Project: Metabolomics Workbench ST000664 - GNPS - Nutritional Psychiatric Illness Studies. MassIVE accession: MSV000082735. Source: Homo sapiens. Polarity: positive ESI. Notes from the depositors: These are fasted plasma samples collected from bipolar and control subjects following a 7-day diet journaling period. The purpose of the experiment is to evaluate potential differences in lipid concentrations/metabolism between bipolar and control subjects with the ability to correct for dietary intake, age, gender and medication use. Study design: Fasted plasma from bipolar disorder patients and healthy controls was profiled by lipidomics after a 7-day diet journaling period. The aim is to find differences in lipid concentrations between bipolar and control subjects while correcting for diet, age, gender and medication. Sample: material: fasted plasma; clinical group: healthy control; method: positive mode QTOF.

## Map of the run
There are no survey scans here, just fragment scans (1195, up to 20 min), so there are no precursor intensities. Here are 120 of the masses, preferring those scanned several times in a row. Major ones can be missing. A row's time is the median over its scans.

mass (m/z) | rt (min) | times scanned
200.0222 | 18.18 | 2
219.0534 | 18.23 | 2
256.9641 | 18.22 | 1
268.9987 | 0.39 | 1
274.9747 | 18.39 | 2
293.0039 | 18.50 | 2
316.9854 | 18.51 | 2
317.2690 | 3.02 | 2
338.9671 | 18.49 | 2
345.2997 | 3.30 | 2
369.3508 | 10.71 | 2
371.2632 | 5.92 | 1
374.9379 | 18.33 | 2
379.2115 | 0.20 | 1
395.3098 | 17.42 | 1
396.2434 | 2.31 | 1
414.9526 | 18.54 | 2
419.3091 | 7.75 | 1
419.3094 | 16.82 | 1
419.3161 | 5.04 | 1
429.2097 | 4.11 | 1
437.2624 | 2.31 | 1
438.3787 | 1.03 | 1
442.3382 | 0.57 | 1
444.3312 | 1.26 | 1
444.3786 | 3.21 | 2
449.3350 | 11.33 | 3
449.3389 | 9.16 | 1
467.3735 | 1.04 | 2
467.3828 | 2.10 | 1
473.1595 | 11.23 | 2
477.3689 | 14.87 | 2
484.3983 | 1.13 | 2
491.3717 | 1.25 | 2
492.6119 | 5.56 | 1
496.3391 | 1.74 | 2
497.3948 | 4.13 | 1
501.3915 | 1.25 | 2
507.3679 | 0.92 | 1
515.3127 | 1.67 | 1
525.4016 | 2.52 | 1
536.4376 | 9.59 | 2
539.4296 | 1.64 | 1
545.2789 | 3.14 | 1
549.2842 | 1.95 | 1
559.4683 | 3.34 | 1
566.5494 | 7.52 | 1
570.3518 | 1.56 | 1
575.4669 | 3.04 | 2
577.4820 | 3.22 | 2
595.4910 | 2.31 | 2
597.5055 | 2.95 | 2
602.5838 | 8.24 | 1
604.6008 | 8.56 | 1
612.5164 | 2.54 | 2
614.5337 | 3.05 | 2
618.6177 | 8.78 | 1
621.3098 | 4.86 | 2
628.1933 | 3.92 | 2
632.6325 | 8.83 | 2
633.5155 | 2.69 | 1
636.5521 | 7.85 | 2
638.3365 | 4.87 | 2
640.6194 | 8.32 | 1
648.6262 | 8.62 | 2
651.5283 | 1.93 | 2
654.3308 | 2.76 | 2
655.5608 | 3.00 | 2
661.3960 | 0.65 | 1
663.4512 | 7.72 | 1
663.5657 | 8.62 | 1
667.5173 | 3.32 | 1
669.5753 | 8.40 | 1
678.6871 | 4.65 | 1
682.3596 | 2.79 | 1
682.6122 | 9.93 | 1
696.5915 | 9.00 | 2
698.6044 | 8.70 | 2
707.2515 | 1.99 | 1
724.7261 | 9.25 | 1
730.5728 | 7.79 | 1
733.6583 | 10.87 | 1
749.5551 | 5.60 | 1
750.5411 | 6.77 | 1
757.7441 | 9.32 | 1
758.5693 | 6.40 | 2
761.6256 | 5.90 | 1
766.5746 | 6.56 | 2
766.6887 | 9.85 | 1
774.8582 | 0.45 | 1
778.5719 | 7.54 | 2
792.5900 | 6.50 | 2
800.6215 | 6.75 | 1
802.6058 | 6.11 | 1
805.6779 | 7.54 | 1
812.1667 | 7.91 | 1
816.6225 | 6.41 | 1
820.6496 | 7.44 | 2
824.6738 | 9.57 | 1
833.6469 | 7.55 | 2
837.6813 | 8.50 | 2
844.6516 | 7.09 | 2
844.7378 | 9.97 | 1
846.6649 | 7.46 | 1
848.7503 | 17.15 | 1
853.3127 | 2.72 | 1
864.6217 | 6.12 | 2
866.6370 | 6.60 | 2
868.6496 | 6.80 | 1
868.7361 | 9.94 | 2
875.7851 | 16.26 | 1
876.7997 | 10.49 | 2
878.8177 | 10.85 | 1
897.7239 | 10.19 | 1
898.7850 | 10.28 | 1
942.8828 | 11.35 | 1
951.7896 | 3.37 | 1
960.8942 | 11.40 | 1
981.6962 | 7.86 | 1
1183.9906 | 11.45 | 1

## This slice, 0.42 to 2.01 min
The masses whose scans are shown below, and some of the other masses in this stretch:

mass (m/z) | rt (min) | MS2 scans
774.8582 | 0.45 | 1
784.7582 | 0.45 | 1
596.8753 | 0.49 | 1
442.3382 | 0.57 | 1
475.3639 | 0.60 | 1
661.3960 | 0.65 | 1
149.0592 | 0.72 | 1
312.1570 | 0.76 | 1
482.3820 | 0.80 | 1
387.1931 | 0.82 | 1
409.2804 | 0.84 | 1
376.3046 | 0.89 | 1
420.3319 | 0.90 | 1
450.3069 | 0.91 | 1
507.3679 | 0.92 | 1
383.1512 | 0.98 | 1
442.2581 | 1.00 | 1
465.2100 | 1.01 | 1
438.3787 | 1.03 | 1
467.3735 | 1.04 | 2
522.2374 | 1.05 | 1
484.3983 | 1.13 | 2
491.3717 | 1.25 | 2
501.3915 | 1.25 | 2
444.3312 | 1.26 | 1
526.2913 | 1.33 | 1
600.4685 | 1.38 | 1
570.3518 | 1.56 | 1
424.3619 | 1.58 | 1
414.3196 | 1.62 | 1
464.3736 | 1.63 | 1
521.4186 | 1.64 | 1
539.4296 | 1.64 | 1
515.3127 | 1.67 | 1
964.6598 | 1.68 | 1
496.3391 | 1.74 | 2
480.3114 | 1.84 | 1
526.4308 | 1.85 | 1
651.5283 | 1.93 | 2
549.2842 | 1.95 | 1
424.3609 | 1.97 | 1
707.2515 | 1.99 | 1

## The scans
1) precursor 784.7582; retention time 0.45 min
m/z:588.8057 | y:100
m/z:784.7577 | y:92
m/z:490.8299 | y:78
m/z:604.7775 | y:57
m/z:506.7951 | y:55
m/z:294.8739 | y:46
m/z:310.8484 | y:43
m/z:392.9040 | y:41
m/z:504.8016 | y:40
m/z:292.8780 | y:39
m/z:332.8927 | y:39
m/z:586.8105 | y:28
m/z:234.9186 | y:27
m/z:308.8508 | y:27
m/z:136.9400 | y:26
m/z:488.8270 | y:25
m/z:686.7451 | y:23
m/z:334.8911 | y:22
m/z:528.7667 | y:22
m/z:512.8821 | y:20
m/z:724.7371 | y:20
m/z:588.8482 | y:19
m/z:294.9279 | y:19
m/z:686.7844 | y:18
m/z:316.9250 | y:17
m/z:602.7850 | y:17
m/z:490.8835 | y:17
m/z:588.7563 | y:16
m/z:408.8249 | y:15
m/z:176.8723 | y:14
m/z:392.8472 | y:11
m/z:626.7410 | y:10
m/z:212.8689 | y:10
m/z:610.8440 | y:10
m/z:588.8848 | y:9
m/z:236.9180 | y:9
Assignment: Neutral losses: C2H4O2 to 724.7371, H3PO4 to 686.7844.

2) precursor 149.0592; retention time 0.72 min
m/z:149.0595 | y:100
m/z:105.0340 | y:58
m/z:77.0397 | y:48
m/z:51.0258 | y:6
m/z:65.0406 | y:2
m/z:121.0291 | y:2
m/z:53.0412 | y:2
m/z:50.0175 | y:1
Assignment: Composition C9H9O2+; not identified further.
Ranked candidates:
  2-Hydroxyethyl benzoate, O=C(OCCO)c1ccccc1 as [M+H-H2O]+, p=39%
  2-phenyl-1,3-dioxolan-2-ol, OC1(c2ccccc2)OCCO1 as [M+H-H2O]+, p=6%
  Vinyl benzoate, C=COC(=O)c1ccccc1 as [M+H]+, p=6%
  Cinnamic acid, O=C(O)C=Cc1ccccc1 as [M+H]+, p=4%
  something else, p=45%
Peak assignments:
  149.0595 C9H9O2+ precursor
  105.0340 C7H5O+
  77.0397 C6H5+

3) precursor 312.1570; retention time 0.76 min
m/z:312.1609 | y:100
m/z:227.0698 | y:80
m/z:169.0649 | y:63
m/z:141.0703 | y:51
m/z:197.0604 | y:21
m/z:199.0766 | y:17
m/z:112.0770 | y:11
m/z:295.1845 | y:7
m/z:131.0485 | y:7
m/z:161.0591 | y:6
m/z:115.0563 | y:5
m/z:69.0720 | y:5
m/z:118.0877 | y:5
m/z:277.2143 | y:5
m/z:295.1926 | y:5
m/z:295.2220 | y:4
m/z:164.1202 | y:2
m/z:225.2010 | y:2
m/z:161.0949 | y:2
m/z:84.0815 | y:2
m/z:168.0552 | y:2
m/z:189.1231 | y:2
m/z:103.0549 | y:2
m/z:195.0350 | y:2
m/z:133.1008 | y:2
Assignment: Composition C19H22NO3+; not identified further.
Peak assignments:
  312.1609 C19H22NO3+ precursor
  227.0698 C14H11O3+
  199.0766 C13H11O2+
  197.0604 C13H9O2+
  169.0649 C12H9O+
  161.0591 C10H9O2+
  141.0703 C11H9+
  131.0485 C9H7O+

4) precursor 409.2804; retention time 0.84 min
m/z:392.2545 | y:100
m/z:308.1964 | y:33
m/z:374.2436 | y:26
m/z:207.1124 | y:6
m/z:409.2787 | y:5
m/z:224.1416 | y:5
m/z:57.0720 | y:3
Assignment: Best ion formula, uncertain: C21H37N4O4+.
Peak assignments:
  409.2787 C21H37N4O4+ precursor
  392.2545 C21H34N3O4+
  374.2436 C21H32N3O3+
  308.1964 C16H26N3O3+
  207.1124 C11H15N2O2+

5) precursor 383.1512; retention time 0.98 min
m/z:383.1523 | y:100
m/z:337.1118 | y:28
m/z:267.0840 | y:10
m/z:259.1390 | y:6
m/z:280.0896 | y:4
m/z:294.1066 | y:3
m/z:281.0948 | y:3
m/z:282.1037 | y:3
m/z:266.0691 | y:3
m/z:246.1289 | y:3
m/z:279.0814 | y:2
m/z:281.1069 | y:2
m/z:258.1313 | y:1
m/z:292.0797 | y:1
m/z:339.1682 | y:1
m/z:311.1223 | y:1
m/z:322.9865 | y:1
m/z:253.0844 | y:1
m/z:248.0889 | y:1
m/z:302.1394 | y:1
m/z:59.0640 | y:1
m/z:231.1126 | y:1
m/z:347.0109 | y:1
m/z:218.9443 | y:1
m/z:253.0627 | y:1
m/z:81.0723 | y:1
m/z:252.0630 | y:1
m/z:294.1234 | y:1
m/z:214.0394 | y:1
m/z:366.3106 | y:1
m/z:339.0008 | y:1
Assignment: Likely formula C22H23ClN2O2 ([M+H]+, ion C22H24ClN2O2+). Likely class: Benzazepines.
Peak assignments:
  383.1523 C22H24ClN2O2+ precursor
  337.1118 C20H18ClN2O+
  294.1066 C19H17ClN+
  282.1037 C18H17ClN+
  281.1069 C14H18ClN2O2+
  281.0948 C18H16ClN+•
  280.0896 C18H15ClN+
  246.1289 C18H16N+

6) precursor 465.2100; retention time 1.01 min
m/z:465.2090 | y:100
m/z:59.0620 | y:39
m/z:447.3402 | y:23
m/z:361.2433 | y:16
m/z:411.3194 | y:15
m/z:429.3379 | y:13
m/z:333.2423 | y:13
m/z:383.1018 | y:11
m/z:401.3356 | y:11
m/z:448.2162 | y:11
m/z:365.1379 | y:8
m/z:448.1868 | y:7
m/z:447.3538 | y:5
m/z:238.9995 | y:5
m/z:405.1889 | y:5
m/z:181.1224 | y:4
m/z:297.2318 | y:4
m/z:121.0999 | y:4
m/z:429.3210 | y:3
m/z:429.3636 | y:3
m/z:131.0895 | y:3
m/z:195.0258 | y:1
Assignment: Neutral losses: NH3 to 448.1868, C2H4O2 to 405.1889.

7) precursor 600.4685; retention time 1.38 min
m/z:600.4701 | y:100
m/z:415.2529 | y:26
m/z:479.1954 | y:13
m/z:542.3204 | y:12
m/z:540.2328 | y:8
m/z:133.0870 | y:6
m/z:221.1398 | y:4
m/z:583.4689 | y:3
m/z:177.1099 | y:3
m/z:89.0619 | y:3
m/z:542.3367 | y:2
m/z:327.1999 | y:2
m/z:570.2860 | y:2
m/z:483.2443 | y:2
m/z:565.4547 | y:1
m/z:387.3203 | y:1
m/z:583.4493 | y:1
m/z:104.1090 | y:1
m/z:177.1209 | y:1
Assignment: Tentatively Polidocanol, CCCCCCCCCCCCOCCOCCOCCOCCOCCOCCOCCOCCOCCO or a related isomer (C30H62O10, [M+NH4]+).

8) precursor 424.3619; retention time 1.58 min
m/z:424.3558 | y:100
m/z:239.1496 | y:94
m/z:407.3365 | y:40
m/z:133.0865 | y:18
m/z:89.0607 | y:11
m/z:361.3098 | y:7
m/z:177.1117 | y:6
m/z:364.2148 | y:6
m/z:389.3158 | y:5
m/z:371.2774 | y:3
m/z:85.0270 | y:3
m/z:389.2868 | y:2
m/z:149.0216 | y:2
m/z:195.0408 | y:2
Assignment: Neutral losses: NH3 to 407.3365. By mass alone: 133.0865 C6H13O3+, 89.0607 C4H9O2+. Often a marker: 133.0865 (polyethylene glycol unit); isomers are possible.

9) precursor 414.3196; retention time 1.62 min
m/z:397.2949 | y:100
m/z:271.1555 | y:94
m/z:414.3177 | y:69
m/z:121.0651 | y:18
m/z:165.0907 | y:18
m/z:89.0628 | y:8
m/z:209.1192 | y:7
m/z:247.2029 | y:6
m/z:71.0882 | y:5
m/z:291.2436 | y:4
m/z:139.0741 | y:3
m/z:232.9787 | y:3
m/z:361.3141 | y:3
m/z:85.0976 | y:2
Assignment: Tentative formulas, best first: C23H44NO5+, score 0.90. Under C23H44NO5+: fragments: 397.2949 C23H41O5+, 271.1555 C14H23O5+, 165.0907 C10H13O2+, 121.0651 C8H9O+. Neutral losses: NH3 to 397.2949.

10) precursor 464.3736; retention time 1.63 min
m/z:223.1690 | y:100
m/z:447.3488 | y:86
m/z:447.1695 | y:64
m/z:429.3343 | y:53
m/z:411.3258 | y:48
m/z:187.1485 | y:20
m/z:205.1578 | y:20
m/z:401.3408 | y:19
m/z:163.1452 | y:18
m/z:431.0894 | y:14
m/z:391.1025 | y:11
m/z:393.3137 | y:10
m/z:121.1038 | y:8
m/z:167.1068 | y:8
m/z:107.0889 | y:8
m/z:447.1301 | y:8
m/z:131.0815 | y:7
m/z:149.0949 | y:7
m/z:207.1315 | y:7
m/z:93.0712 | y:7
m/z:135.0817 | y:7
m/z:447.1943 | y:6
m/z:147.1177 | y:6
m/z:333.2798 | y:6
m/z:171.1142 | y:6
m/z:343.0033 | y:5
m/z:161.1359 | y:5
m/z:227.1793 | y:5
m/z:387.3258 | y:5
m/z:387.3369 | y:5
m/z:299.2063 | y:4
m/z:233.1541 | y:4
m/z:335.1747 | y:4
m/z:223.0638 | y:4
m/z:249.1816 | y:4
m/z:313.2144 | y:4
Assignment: Neutral losses: NH3 to 447.3488. By mass alone: 147.1177 C11H15+.

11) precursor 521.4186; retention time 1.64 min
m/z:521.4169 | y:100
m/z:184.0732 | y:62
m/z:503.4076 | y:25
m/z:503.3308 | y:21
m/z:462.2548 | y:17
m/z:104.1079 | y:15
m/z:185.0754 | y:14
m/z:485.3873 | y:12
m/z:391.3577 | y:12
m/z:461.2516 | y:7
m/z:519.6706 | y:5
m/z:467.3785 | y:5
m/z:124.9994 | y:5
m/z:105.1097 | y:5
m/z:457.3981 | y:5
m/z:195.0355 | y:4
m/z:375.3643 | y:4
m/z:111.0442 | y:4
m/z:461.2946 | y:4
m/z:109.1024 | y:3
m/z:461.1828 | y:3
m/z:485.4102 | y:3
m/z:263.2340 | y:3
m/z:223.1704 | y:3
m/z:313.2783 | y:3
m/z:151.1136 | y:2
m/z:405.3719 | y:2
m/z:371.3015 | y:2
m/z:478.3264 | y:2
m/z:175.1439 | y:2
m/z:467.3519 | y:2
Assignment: Neutral losses: H2O to 503.4076. By mass alone: 109.1024 C8H13+, 104.1079 C5H14NO+. Often a marker: 104.1079 (choline); isomers are possible.

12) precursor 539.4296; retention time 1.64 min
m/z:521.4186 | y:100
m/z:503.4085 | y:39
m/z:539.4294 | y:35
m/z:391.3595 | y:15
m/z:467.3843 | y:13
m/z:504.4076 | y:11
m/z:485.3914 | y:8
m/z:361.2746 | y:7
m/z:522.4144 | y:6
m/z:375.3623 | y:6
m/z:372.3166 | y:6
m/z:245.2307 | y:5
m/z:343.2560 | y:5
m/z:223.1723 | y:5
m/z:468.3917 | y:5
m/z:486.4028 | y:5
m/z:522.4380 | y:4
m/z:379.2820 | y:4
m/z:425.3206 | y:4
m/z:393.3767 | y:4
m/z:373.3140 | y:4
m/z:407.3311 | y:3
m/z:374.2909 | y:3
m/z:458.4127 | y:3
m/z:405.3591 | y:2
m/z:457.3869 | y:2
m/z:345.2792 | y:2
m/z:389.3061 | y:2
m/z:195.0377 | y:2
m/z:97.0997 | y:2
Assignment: Neutral losses: H2O to 521.4186, 2 H2O to 503.4085.

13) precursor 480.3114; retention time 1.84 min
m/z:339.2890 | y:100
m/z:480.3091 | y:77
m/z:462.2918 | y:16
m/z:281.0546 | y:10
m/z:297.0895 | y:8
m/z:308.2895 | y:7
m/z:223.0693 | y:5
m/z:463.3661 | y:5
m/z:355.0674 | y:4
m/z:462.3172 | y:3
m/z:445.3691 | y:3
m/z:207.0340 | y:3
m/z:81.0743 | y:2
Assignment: Composition C23H47NO7P+; not identified further. Likely class: Glycerophospholipids. This scan alone may not settle the call.
Peak assignments:
  480.3091 C23H47NO7P+ precursor
  339.2890 C21H39O3+

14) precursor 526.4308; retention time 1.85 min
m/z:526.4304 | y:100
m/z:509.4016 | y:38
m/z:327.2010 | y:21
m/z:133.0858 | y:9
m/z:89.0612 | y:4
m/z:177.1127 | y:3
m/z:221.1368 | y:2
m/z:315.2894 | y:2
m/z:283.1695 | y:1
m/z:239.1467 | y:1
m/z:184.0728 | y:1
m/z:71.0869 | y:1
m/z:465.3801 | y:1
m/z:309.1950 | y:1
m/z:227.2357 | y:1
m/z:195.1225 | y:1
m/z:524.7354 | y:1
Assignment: Likely formula C27H56O8 ([M+NH4]+, ion C27H60NO8+). Likely class: Organooxygen compounds.
Peak assignments:
  526.4304 C27H60NO8+ precursor
  509.4016 C27H57O8+
  327.2010 C14H31O8+

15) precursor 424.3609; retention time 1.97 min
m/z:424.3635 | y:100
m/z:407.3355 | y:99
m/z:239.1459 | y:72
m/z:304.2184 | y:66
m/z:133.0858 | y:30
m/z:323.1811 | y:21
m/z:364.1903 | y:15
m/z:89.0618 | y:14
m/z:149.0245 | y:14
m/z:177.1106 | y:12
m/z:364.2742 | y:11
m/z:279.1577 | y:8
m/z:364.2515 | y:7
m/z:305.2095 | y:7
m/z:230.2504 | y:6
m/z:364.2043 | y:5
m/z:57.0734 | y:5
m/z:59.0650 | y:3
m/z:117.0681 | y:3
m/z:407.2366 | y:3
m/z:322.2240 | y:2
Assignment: Best ion formula, uncertain: C22H50NO6+. This scan alone may not settle the call.

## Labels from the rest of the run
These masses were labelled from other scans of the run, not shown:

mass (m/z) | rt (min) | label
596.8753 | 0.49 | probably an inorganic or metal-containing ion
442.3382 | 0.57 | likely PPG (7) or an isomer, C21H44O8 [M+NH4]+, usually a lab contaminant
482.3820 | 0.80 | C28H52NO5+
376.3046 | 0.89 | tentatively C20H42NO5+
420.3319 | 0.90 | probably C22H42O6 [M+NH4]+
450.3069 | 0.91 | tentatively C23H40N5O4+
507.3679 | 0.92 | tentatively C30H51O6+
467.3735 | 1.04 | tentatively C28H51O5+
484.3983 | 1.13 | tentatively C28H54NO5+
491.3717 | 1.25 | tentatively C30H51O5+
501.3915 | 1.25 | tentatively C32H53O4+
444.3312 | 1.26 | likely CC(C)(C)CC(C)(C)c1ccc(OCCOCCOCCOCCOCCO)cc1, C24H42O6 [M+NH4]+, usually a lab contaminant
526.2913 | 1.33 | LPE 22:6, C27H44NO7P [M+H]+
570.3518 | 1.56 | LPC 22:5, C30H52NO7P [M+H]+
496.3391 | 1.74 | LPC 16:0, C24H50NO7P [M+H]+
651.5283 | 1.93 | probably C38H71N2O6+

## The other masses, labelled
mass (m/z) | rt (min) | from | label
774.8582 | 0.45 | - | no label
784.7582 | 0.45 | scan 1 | no label
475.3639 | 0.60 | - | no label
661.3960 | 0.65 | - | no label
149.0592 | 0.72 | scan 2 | C9H9O2+
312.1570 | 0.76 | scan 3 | C19H22NO3+
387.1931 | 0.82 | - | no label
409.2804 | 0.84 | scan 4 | tentatively C21H37N4O4+
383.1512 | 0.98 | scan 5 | probably C22H23ClN2O2 [M+H]+
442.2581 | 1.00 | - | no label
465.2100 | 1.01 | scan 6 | no label
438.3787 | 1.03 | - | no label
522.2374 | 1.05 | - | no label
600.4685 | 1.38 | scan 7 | tentatively Polidocanol or an isomer, C30H62O10 [M+NH4]+, usually a lab contaminant
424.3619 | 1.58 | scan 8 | no label
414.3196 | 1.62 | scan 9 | no label
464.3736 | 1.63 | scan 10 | no label
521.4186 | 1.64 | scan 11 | no label
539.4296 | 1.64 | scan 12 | no label
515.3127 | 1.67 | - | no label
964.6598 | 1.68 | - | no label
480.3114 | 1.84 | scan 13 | probably C23H47NO7P+
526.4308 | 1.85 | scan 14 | probably C27H56O8 [M+NH4]+, in a PEG-type series, so probably a contaminant
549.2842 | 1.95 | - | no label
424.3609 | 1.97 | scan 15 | tentatively C22H50NO6+
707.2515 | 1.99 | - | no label